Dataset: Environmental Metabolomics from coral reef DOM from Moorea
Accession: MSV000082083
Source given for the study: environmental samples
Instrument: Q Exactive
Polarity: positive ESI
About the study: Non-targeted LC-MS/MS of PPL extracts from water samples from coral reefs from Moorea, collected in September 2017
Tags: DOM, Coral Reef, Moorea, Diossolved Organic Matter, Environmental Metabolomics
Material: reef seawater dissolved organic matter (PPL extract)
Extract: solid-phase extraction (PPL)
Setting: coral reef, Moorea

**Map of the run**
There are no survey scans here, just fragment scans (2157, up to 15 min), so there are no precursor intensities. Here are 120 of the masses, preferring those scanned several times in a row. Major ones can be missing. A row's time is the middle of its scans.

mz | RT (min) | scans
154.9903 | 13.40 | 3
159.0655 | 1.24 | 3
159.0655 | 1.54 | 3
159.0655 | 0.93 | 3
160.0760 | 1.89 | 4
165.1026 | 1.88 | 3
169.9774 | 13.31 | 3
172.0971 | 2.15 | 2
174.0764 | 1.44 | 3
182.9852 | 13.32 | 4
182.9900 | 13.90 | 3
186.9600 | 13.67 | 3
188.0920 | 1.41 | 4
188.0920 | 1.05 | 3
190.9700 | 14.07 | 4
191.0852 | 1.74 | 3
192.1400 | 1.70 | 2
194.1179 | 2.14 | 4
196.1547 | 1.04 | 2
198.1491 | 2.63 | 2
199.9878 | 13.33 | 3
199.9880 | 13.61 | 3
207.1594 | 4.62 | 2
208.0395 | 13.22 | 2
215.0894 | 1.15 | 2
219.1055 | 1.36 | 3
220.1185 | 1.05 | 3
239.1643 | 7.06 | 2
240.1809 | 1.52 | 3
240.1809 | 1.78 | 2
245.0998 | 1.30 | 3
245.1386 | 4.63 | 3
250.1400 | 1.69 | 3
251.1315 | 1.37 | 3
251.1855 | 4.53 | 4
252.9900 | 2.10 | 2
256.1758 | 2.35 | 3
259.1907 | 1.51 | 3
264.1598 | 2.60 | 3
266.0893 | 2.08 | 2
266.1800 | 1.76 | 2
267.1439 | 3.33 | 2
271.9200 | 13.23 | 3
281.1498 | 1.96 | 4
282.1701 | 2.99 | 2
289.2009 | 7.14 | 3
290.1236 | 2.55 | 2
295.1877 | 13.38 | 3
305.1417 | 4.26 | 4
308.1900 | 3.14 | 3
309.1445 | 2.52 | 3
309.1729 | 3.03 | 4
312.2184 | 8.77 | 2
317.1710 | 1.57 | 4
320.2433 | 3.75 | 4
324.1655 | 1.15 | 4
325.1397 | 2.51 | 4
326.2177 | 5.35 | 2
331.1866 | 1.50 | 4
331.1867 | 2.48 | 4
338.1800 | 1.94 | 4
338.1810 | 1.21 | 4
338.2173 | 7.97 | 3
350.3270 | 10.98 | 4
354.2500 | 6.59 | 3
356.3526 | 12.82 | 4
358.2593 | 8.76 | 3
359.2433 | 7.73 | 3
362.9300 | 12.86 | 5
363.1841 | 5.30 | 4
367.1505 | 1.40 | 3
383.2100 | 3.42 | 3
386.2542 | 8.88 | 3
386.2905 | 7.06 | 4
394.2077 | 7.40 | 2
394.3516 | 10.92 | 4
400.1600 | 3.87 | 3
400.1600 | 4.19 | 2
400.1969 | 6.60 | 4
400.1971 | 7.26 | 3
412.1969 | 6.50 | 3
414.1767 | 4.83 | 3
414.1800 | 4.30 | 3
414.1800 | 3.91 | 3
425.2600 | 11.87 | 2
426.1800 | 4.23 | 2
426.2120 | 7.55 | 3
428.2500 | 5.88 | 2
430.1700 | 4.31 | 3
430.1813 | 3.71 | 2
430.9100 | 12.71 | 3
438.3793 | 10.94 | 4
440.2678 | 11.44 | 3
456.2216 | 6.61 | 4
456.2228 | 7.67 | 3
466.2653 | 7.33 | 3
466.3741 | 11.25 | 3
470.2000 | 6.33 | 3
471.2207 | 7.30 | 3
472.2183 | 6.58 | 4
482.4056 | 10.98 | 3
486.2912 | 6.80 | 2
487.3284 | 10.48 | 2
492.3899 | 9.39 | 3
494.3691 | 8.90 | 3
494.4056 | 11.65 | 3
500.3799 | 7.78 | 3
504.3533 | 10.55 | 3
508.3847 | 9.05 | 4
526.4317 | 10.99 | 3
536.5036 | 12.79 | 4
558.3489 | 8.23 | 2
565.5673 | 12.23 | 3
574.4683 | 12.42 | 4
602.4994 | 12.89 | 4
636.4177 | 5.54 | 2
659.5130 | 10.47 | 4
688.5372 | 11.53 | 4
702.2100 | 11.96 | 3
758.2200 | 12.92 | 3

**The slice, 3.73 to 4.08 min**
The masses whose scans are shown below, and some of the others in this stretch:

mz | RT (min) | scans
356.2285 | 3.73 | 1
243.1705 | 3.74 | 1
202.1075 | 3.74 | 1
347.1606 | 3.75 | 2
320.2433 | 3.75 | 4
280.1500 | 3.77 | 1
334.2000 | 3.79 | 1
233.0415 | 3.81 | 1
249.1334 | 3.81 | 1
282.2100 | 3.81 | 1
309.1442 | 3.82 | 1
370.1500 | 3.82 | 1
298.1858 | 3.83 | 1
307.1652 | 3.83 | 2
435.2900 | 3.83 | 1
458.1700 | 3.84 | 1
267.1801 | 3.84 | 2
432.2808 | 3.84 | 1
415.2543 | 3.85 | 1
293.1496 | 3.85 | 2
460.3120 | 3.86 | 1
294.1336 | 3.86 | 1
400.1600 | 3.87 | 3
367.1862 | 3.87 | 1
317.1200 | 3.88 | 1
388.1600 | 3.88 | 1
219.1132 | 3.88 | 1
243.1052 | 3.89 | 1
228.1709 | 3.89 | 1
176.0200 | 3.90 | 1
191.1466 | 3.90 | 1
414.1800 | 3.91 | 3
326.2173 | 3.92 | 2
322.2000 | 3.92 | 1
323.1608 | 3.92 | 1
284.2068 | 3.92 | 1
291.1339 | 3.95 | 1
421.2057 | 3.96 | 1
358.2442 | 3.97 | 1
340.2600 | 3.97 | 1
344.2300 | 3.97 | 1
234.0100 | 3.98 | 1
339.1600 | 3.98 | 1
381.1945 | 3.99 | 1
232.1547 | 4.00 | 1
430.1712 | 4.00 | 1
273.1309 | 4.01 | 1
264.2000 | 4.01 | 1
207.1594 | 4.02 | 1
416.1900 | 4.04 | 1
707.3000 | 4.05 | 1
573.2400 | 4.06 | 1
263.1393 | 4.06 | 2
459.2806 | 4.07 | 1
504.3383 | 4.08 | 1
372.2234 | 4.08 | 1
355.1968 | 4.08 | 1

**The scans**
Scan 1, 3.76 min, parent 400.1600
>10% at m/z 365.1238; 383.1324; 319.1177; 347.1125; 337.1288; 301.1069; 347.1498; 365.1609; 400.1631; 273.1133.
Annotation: The ion is C18H26NO9+.
Peak formulas, by exact mass: m/z 273.1133 C16H17O4+ | m/z 301.1069 C17H17O5+ | m/z 319.1177 C17H19O6+ | m/z 337.1288 C17H21O7+ (loss of CH5NO2) | m/z 347.1125 C18H19O7+ (loss of 2 H2O + NH3) | m/z 365.1238 C18H21O8+ (loss of H2O + NH3) | m/z 400.1631 C18H26NO9+ precursor

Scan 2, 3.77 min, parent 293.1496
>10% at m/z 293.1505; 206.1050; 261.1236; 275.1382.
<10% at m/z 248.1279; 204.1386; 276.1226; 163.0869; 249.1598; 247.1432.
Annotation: The ion is C15H21N2O4+.
Peak formulas, by exact mass: m/z 163.0869 C9H11N2O+ (loss of C6H10O3) | m/z 204.1386 C13H18NO+ (loss of C2H3NO3) | m/z 206.1050 C11H14N2O2+• | m/z 248.1279 C14H18NO3+ (loss of CH3NO) | m/z 249.1598 C14H21N2O2+ (loss of CO2) | m/z 261.1236 C14H17N2O3+ (loss of CH4O) | m/z 275.1382 C15H19N2O3+ (loss of H2O) | m/z 276.1226 C15H18NO4+ (loss of NH3) | m/z 293.1505 C15H21N2O4+ precursor

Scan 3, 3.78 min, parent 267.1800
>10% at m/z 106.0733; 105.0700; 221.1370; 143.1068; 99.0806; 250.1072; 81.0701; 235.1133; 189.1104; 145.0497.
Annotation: Losses from the precursor: C2H6O to 221.1370. Formula: undetermined. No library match.

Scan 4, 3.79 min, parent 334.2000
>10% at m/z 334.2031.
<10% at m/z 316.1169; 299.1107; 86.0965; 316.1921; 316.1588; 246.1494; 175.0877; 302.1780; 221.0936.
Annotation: Best ion formula, uncertain: C19H28NO4+. This scan alone may not settle the call.

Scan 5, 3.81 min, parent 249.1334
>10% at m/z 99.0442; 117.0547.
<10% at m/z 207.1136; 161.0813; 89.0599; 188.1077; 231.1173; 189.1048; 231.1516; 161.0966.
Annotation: Likely formula C11H20O6 ([M+H]+, ion C11H21O6+).
Ranked candidates for C11H20O6 [M+H]+: 2-[2-[2-(2-hydroxyethoxy)ethoxy]ethoxy]ethyl prop-2-enoate, C=CC(=O)OCCOCCOCCOCCO: 0.41 | 2-[2-(2-hydroxyethoxy)ethoxy]ethyl 4-oxopentanoate, CC(=O)CCC(=O)OCCOCCOCCO: 0.03 | none of these: 0.56
Peak formulas, by exact mass: m/z 89.0599 C4H9O2+ (loss of C7H12O4) | m/z 99.0442 C5H7O2+ (loss of C6H14O4) | m/z 117.0547 C5H9O3+ (loss of C6H12O3) | m/z 161.0813 C7H13O4+ (loss of C4H8O2)

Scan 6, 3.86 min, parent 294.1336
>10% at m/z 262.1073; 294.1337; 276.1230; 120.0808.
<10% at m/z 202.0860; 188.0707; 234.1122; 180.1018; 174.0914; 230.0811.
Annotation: The ion is C15H20NO5+.
Peak formulas, by exact mass: m/z 120.0808 C8H10N+ (loss of C7H10O5) | m/z 174.0914 C11H12NO+ (loss of C4H8O4) | m/z 180.1018 C10H14NO2+ (loss of C5H6O3) | m/z 188.0707 C11H10NO2+ (loss of C4H10O3) | m/z 202.0860 C12H12NO2+ (loss of C3H8O3) | m/z 230.0811 C13H12NO3+ | m/z 234.1122 C13H16NO3+ (loss of C2H4O2) | m/z 262.1073 C14H16NO4+ (loss of CH4O) | m/z 276.1230 C15H18NO4+ (loss of H2O) | m/z 294.1337 C15H20NO5+ precursor

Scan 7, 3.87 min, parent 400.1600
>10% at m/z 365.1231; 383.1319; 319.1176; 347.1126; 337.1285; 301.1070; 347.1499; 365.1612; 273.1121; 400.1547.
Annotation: Likely formula C18H22O9 ([M+NH4]+, ion C18H26NO9+).
Peak formulas, by exact mass: m/z 273.1121 C16H17O4+ | m/z 301.1070 C17H17O5+ | m/z 319.1176 C17H19O6+ | m/z 337.1285 C17H21O7+ (loss of CH5NO2) | m/z 347.1126 C18H19O7+ (loss of 2 H2O + NH3) | m/z 365.1231 C18H21O8+ (loss of H2O + NH3)

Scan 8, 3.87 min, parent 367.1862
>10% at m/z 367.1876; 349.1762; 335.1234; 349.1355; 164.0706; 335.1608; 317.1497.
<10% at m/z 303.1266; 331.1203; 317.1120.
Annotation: Best ion formula, uncertain: C18H27N2O6+.
Peak formulas, by exact mass: m/z 164.0706 C9H10NO2+ | m/z 317.1497 C17H21N2O4+ | m/z 335.1608 C17H23N2O5+ (loss of CH4O) | m/z 349.1762 C18H25N2O5+ (loss of H2O) | m/z 367.1876 C18H27N2O6+ precursor

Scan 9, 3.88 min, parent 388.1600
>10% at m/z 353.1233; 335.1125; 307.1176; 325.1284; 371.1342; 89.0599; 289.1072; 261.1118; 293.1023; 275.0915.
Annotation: Likely formula C17H22O9 ([M+NH4]+, ion C17H26NO9+).
Peak formulas, by exact mass: m/z 89.0599 C4H9O2+ | m/z 261.1118 C15H17O4+ | m/z 275.0915 C15H15O5+ | m/z 289.1072 C16H17O5+ | m/z 293.1023 C15H17O6+ | m/z 307.1176 C16H19O6+ | m/z 325.1284 C16H21O7+ (loss of CH5NO2) | m/z 335.1125 C17H19O7+ (loss of 2 H2O + NH3) | m/z 353.1233 C17H21O8+ (loss of H2O + NH3) | m/z 371.1342 C17H23O9+ (loss of NH3)

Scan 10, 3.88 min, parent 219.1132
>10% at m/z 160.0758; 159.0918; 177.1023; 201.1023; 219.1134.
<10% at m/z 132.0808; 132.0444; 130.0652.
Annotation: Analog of C5:0 Serotonin (CCCCC(=O)NCCc1c[nH]c2ccc(O)cc12); mass difference -42.0470, -C3H6. That gives C12H14N2O2 ([M+H]+).
Peak formulas, by exact mass: m/z 132.0444 C8H6NO+ (loss of C4H9NO) | m/z 132.0808 C9H10N+ (loss of C3H5NO2) | m/z 159.0918 C10H11N2+ (loss of C2H4O2) | m/z 160.0758 C10H10NO+ (loss of C2H5NO) | m/z 177.1023 C10H13N2O+ (loss of C2H2O) | m/z 201.1023 C12H13N2O+ (loss of H2O) | m/z 219.1134 C12H15N2O2+ precursor

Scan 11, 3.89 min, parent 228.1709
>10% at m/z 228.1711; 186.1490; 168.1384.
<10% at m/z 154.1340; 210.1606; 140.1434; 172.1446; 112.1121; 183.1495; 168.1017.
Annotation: Likely formula C11H21N3O2 ([M+H]+, ion C11H22N3O2+).
Peak formulas, by exact mass: m/z 112.1121 C7H14N+ (loss of C4H8N2O2) | m/z 140.1434 C9H18N+ (loss of C2H4N2O2) | m/z 154.1340 C8H16N3+ (loss of C3H6O2) | m/z 168.1017 C9H14NO2+ (loss of C2H8N2) | m/z 168.1384 C10H18NO+ (loss of CH4N2O) | m/z 172.1446 C8H18N3O+ (loss of C3H4O) | m/z 183.1495 C10H19N2O+ (loss of CH3NO) | m/z 186.1490 C10H20NO2+ (loss of CH2N2) | m/z 210.1606 C11H20N3O+ (loss of H2O) | m/z 228.1711 C11H22N3O2+ precursor

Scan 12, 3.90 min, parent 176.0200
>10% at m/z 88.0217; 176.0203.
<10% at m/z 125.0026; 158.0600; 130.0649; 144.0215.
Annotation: The ion is C6H10NOS2+.
Ranked candidates for C6H11NO2S2 [M+H-H2O]+: 3-(dimethylcarbamothioylsulfanyl)propanoic acid, CN(C)C(=S)SCCC(=O)O: 0.30 | none of these: 0.70
Peak formulas, by exact mass: m/z 88.0217 C3H6NS+ (loss of C3H4OS) | m/z 176.0203 C6H10NOS2+ precursor

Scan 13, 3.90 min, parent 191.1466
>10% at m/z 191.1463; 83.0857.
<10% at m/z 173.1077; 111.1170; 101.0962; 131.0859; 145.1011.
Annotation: Best ion formula, uncertain: C10H23OS+.
Peak formulas, by exact mass: m/z 83.0857 C6H11+ | m/z 101.0962 C6H13O+ (loss of C4H10S) | m/z 111.1170 C8H15+ | m/z 191.1463 C10H23OS+ precursor

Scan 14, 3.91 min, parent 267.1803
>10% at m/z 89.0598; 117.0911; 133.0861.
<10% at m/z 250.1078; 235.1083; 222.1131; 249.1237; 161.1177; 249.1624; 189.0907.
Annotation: Likely formula C12H26O6 ([M+H]+, ion C12H27O6+). Likely class: Organooxygen compounds.
Ranked candidates for C12H26O6 [M+H]+: 3,6,9,12,15-Pentaoxaheptadecan-1-ol, CCOCCOCCOCCOCCOCCO: 0.35 | none of these: 0.65
Peak formulas, by exact mass: m/z 89.0598 C4H9O2+ (loss of C8H18O4) | m/z 117.0911 C6H13O2+ (loss of C6H14O4) | m/z 133.0861 C6H13O3+ (loss of C6H14O3) | m/z 161.1177 C8H17O3+ (loss of C4H10O3)

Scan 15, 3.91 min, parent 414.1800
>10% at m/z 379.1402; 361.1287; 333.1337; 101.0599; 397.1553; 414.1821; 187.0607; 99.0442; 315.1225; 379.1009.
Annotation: Likely metal adduct ion. This scan alone may not settle the call.

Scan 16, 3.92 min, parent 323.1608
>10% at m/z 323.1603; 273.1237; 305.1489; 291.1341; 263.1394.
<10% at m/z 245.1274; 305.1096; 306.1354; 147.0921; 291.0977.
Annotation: Best ion formula, uncertain: C16H23N2O5+.
Peak formulas, by exact mass: m/z 147.0921 C9H11N2+ (loss of C7H12O5) | m/z 263.1394 C14H19N2O3+ (loss of C2H4O2) | m/z 273.1237 C15H17N2O3+ | m/z 291.1341 C15H19N2O4+ (loss of CH4O) | m/z 305.1489 C16H21N2O4+ (loss of H2O) | m/z 323.1603 C16H23N2O5+ precursor

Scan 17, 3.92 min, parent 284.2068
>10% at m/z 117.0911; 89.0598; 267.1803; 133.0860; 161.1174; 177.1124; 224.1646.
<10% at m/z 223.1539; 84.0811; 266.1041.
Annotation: Elutes with scan 14, and the two masses fit one molecule, C12H26O6, as [M+H]+ there and [M+NH4]+ here. Tentatively 3,6,9,12,15-Pentaoxaheptadecan-1-ol, CCOCCOCCOCCOCCOCCO or a related isomer (C12H26O6, [M+NH4]+). Likely class: Organooxygen compounds.
Ranked candidates for C12H26O6 [M+NH4]+: 3,6,9,12,15-Pentaoxaheptadecan-1-ol, CCOCCOCCOCCOCCOCCO: 0.34 | none of these: 0.66
Peak formulas, by exact mass: m/z 89.0598 C4H9O2+ | m/z 117.0911 C6H13O2+ | m/z 133.0860 C6H13O3+ | m/z 223.1539 C10H23O5+ (loss of C2H7NO) | m/z 267.1803 C12H27O6+ (loss of NH3)

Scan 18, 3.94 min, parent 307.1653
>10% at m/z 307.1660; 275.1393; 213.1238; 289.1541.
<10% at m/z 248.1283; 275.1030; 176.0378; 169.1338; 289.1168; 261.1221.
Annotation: Likely formula C16H22N2O4 ([M+H]+, ion C16H23N2O4+).
Ranked candidates for C16H22N2O4 [M+H]+: Diatretol, COC1(CC(C)C)NC(=O)C(O)(Cc2ccccc2)NC1=O: 0.46 | 1,4-bis(7-oxoazepan-2-yl)but-2-ene-1,4-dione, O=C1CCCCC(C(=O)C=CC(=O)C2CCCCC(=O)N2)N1: 0.09 | none of these: 0.45
Peak formulas, by exact mass: m/z 169.1338 C9H17N2O+ (loss of C7H6O3) | m/z 213.1238 C10H17N2O3+ (loss of C6H6O) | m/z 248.1283 C14H18NO3+ (loss of C2H5NO) | m/z 275.1393 C15H19N2O3+ (loss of CH4O) | m/z 289.1541 C16H21N2O3+ (loss of H2O) | m/z 307.1660 C16H23N2O4+ precursor

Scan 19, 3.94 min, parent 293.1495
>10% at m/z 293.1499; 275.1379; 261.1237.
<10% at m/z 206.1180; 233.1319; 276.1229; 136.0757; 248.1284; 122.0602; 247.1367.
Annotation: Likely formula C15H20N2O4 ([M+H]+, ion C15H21N2O4+).
Ranked candidates for C15H20N2O4 [M+H]+: Bripiodionen, CC(C)C1OC(=C2C(=O)C(CC(N)=O)N=C2O)C=CC1C: 0.10 | Fusarochromanone, CC1(C)CC(=O)c2c(ccc(C(=O)CC(N)CO)c2N)O1: 0.06 | none of these: 0.84
Peak formulas, by exact mass: m/z 122.0602 C7H8NO+ (loss of C8H13NO3) | m/z 136.0757 C8H10NO+ (loss of C7H11NO3) | m/z 206.1180 C12H16NO2+ (loss of C3H5NO2) | m/z 248.1284 C14H18NO3+ (loss of CH3NO) | m/z 261.1237 C14H17N2O3+ (loss of CH4O) | m/z 276.1229 C15H18NO4+ (loss of NH3) | m/z 293.1499 C15H21N2O4+ precursor

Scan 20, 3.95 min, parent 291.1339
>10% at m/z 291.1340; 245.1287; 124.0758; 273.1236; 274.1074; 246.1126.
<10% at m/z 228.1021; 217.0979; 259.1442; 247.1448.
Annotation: The ion is C15H19N2O4+.
Peak formulas, by exact mass: m/z 124.0758 C7H10NO+ (loss of C8H9NO3) | m/z 217.0979 C12H13N2O2+ (loss of C3H6O2) | m/z 228.1021 C14H14NO2+ (loss of CH5NO2) | m/z 245.1287 C14H17N2O2+ (loss of CH2O2) | m/z 246.1126 C14H16NO3+ (loss of CH3NO) | m/z 247.1448 C14H19N2O2+ (loss of CO2) | m/z 273.1236 C15H17N2O3+ (loss of H2O) | m/z 274.1074 C15H16NO4+ (loss of NH3) | m/z 291.1340 C15H19N2O4+ precursor

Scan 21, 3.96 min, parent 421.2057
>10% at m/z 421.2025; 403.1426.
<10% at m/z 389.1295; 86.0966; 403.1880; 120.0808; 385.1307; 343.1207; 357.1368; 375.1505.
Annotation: Low-mass fragments fit 120.0808 C8H10N+, 86.0966 C5H12N+. Formula: undetermined. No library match.

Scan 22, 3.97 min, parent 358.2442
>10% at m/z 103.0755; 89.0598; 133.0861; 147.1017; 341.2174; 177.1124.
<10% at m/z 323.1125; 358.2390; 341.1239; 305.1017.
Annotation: Likely COCCOCCOCCOCCOCCOCCOCCO (C15H32O8, [M+NH4]+). Likely class: Organooxygen compounds.
Ranked candidates for C15H32O8 [M+NH4]+: COCCOCCOCCOCCOCCOCCOCCO: 0.75 | none of these: 0.25
Peak formulas, by exact mass: m/z 89.0598 C4H9O2+ | m/z 103.0755 C5H11O2+ (piece *CCOCCOC) | m/z 133.0861 C6H13O3+ | m/z 147.1017 C7H15O3+ (piece *CCOCCOCCOC) | m/z 177.1124 C8H17O4+ | m/z 341.2174 C15H33O8+ (loss of NH3)

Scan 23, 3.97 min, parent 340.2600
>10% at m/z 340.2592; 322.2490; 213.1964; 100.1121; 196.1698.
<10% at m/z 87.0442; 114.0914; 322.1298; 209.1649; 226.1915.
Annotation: Likely formula C18H33N3O3 ([M+H]+, ion C18H34N3O3+).
Ranked candidates for C18H33N3O3 [M+H]+: O=C1CCCCCNC(=O)CCCCC(=O)NCCCCCCN1 (in silico): 0.17 | O=C1CCCCCNC(=O)CCCCCNC(=O)CCCCCN1: 0.12 | none of these: 0.71
Peak formulas, by exact mass: m/z 87.0442 C4H7O2+ | m/z 100.1121 C6H14N+ | m/z 114.0914 C6H12NO+ | m/z 196.1698 C12H22NO+ (loss of C6H12N2O2) | m/z 209.1649 C12H21N2O+ (loss of C6H13NO2) | m/z 213.1964 C12H25N2O+ (loss of C6H9NO2) | m/z 226.1915 C12H24N3O+ (loss of C6H10O2) | m/z 322.2490 C18H32N3O2+ (loss of H2O) | m/z 340.2592 C18H34N3O3+ precursor

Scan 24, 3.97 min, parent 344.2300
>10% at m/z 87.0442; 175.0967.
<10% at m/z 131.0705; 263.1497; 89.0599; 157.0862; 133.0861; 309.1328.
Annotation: Tentatively heptaethylene glycol, OCCOCCOCCOCCOCCOCCOCCO (C14H30O8, [M+NH4]+).
Ranked candidates for C14H30O8 [M+NH4]+: heptaethylene glycol, OCCOCCOCCOCCOCCOCCOCCO: 0.69 | none of these: 0.31
Peak formulas, by exact mass: m/z 87.0442 C4H7O2+ | m/z 89.0599 C4H9O2+ | m/z 131.0705 C6H11O3+ | m/z 175.0967 C8H15O4+ | m/z 263.1497 C12H23O6+

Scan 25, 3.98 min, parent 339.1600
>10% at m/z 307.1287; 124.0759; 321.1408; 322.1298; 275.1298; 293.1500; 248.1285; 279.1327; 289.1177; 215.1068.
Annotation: Reads as calcium adduct ion (CaC15H27N2O4+).

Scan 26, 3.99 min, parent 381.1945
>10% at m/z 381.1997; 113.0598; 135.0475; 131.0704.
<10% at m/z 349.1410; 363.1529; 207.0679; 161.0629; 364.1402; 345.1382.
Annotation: Low-mass fragments fit 131.0704 C6H11O3+, 113.0598 C6H9O2+. Formula: undetermined. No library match.

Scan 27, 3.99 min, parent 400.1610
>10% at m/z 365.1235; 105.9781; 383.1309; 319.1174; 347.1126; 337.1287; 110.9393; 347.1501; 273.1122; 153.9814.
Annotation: The ion is C18H26NO9+.
Peak formulas, by exact mass: m/z 273.1122 C16H17O4+ | m/z 319.1174 C17H19O6+ | m/z 337.1287 C17H21O7+ (loss of CH5NO2) | m/z 347.1126 C18H19O7+ (loss of 2 H2O + NH3) | m/z 365.1235 C18H21O8+ (loss of H2O + NH3)

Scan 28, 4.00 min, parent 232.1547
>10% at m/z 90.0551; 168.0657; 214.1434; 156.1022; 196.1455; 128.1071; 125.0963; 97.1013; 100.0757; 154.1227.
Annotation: The ion is C11H22NO4+.
Peak formulas, by exact mass: m/z 90.0551 C3H8NO2+ (loss of C8H14O2) | m/z 97.1013 C7H13+ (loss of C4H9NO4) | m/z 100.0757 C5H10NO+ (loss of C6H12O3) | m/z 125.0963 C8H13O+ (loss of C3H9NO3) | m/z 128.1071 C7H14NO+ (loss of C4H8O3) | m/z 154.1227 C9H16NO+ (loss of C2H6O3) | m/z 156.1022 C8H14NO2+ (loss of C3H8O2) | m/z 214.1434 C11H20NO3+ (loss of H2O)

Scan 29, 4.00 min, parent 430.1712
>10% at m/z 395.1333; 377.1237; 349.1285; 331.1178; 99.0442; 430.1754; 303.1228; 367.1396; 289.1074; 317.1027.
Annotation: The ion is C19H28NO10+.
Peak formulas, by exact mass: m/z 99.0442 C5H7O2+ | m/z 289.1074 C16H17O5+ | m/z 303.1228 C17H19O5+ | m/z 317.1027 C17H17O6+ | m/z 331.1178 C18H19O6+ | m/z 349.1285 C18H21O7+ | m/z 367.1396 C18H23O8+ (loss of CH5NO2) | m/z 377.1237 C19H21O8+ (loss of 2 H2O + NH3) | m/z 395.1333 C19H23O9+ (loss of H2O + NH3) | m/z 430.1754 C19H28NO10+ precursor

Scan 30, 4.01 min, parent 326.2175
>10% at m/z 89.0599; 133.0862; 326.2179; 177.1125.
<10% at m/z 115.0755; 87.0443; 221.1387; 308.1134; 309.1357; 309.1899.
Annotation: Likely formula C14H28O7 ([M+NH4]+, ion C14H32NO7+).
Ranked candidates for C14H28O7 [M+NH4]+: C=COCCOCCOCCOCCOCCOCCO: 0.13 | 21-Crown-7, C1COCCOCCOCCOCCOCCOCCO1: 0.03 | none of these: 0.84
Peak formulas, by exact mass: m/z 87.0443 C4H7O2+ | m/z 89.0599 C4H9O2+ | m/z 115.0755 C6H11O2+ | m/z 133.0862 C6H13O3+ (loss of C8H19NO4) | m/z 177.1125 C8H17O4+ (loss of C6H15NO3) | m/z 221.1387 C10H21O5+ (loss of C4H11NO2) | m/z 326.2179 C14H32NO7+ precursor

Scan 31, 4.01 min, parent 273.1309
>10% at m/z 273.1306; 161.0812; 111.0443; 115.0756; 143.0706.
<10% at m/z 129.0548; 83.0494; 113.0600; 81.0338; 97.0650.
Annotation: Likely formula C11H22O6 ([M+Na]+, ion C11H22NaO6+). Another ion of the same compound would help confirm this.
Peak formulas, by exact mass: m/z 81.0338 C5H5O+ | m/z 83.0494 C5H7O+ | m/z 97.0650 C6H9O+ | m/z 111.0443 C6H7O2+ | m/z 113.0600 C6H9O2+ | m/z 115.0756 C6H11O2+ (loss of C5H11NaO4) | m/z 129.0548 C6H9O3+ | m/z 143.0706 C7H11O3+ | m/z 161.0812 C7H13O4+ (loss of C4H9NaO2) | m/z 273.1306 C11H22NaO6+ precursor

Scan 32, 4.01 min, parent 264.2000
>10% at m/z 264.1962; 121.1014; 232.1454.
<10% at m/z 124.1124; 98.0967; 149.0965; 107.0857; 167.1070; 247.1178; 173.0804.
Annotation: Formula: undetermined. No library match.

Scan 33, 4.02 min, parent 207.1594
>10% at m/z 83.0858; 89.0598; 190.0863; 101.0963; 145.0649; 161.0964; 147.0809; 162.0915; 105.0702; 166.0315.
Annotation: Likely formula C10H22O4 ([M+H]+, ion C10H23O4+).
Peak formulas, by exact mass: m/z 83.0858 C6H11+ | m/z 89.0598 C4H9O2+ (loss of C6H14O2) | m/z 101.0963 C6H13O+ (loss of C4H10O3) | m/z 105.0702 C8H9+

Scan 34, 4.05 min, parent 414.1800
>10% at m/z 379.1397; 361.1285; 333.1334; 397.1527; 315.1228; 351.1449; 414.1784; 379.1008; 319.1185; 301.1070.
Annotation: Likely metal adduct ion.

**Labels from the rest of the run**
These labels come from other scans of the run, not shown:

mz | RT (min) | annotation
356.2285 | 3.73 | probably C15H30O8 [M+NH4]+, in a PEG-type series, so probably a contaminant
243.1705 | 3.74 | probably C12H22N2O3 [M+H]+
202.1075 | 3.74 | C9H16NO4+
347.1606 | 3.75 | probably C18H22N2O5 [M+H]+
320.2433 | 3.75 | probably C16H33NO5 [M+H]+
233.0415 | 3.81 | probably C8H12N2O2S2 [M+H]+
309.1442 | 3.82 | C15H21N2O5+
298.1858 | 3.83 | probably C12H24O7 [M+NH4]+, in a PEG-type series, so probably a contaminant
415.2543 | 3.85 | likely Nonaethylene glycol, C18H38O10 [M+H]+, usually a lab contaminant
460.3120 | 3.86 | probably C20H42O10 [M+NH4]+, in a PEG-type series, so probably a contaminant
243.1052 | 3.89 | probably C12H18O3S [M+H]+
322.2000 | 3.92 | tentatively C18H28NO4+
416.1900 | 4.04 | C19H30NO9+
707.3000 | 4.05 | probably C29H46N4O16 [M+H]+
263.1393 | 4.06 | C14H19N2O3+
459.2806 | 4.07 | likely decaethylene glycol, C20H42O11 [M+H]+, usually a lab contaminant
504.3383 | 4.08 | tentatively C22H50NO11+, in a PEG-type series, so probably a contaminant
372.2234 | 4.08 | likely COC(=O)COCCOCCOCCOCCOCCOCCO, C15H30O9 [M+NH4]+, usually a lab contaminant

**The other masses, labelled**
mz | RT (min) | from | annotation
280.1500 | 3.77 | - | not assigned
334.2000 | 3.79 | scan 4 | tentatively C19H28NO4+
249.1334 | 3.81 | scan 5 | probably C11H20O6 [M+H]+
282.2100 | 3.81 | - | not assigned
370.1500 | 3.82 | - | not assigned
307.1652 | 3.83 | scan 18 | probably C16H22N2O4 [M+H]+
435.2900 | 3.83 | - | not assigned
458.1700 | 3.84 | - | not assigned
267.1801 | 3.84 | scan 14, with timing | probably [M+H]+ of the molecule that gives 284.2068 (tentatively 3,6,9,12,15-Pentaoxaheptadecan-1-ol or an isomer), usually a lab contaminant
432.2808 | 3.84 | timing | probably [M+NH4]+ of the molecule that gives 415.2543 (likely Nonaethylene glycol), usually a lab contaminant
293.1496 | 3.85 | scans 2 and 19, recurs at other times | probably C15H20N2O4 [M+H]+ (perhaps background, or a peak's tail)
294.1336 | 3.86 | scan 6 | C15H20NO5+
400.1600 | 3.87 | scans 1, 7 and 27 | probably C18H22O9 [M+NH4]+
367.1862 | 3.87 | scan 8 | tentatively C18H27N2O6+
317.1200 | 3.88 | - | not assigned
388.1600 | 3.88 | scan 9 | probably C17H22O9 [M+NH4]+
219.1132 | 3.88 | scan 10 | probably C12H14N2O2 [M+H]+
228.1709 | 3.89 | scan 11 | probably C11H21N3O2 [M+H]+
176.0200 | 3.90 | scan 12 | C6H10NOS2+
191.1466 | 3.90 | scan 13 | tentatively C10H23OS+
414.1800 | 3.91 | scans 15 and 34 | probably a metal adduct ion
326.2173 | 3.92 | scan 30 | probably C14H28O7 [M+NH4]+
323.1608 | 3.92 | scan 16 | tentatively C16H23N2O5+
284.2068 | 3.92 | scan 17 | tentatively 3,6,9,12,15-Pentaoxaheptadecan-1-ol or an isomer, C12H26O6 [M+NH4]+, usually a lab contaminant
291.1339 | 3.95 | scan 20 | C15H19N2O4+
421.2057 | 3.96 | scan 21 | not assigned
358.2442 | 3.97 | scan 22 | likely COCCOCCOCCOCCOCCOCCOCCO, C15H32O8 [M+NH4]+, usually a lab contaminant
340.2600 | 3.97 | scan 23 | probably C18H33N3O3 [M+H]+
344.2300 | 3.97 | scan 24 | tentatively heptaethylene glycol, C14H30O8 [M+NH4]+, usually a lab contaminant
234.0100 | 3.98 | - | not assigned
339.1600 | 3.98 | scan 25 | probably a calcium adduct ion
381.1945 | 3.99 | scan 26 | not assigned
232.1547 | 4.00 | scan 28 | C11H22NO4+
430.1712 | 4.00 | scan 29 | C19H28NO10+
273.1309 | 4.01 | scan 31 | probably C11H22O6 [M+Na]+
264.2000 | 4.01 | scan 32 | not assigned
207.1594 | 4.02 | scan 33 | probably C10H22O4 [M+H]+
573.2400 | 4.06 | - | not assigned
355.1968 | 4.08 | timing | probably [M+H]+ of the molecule that gives 372.2234 (likely COC(=O)COCCOCCOCCOCCOCCOCCO), usually a lab contaminant

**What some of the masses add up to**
- At 3.85 min, 2 masses probably come from one molecule, likely Nonaethylene glycol (C18H38O10), usually a lab contaminant: 415.2543 [M+H]+ and 432.2808 [M+NH4]+.
- At 3.92 min, 2 masses probably come from one molecule, tentatively 3,6,9,12,15-Pentaoxaheptadecan-1-ol or an isomer (C12H26O6), usually a lab contaminant: 284.2068 [M+NH4]+ and 267.1801 [M+H]+.
- At 4.08 min, 2 masses probably come from one molecule, likely COC(=O)COCCOCCOCCOCCOCCOCCO (C15H30O9), usually a lab contaminant: 372.2234 [M+NH4]+ and 355.1968 [M+H]+.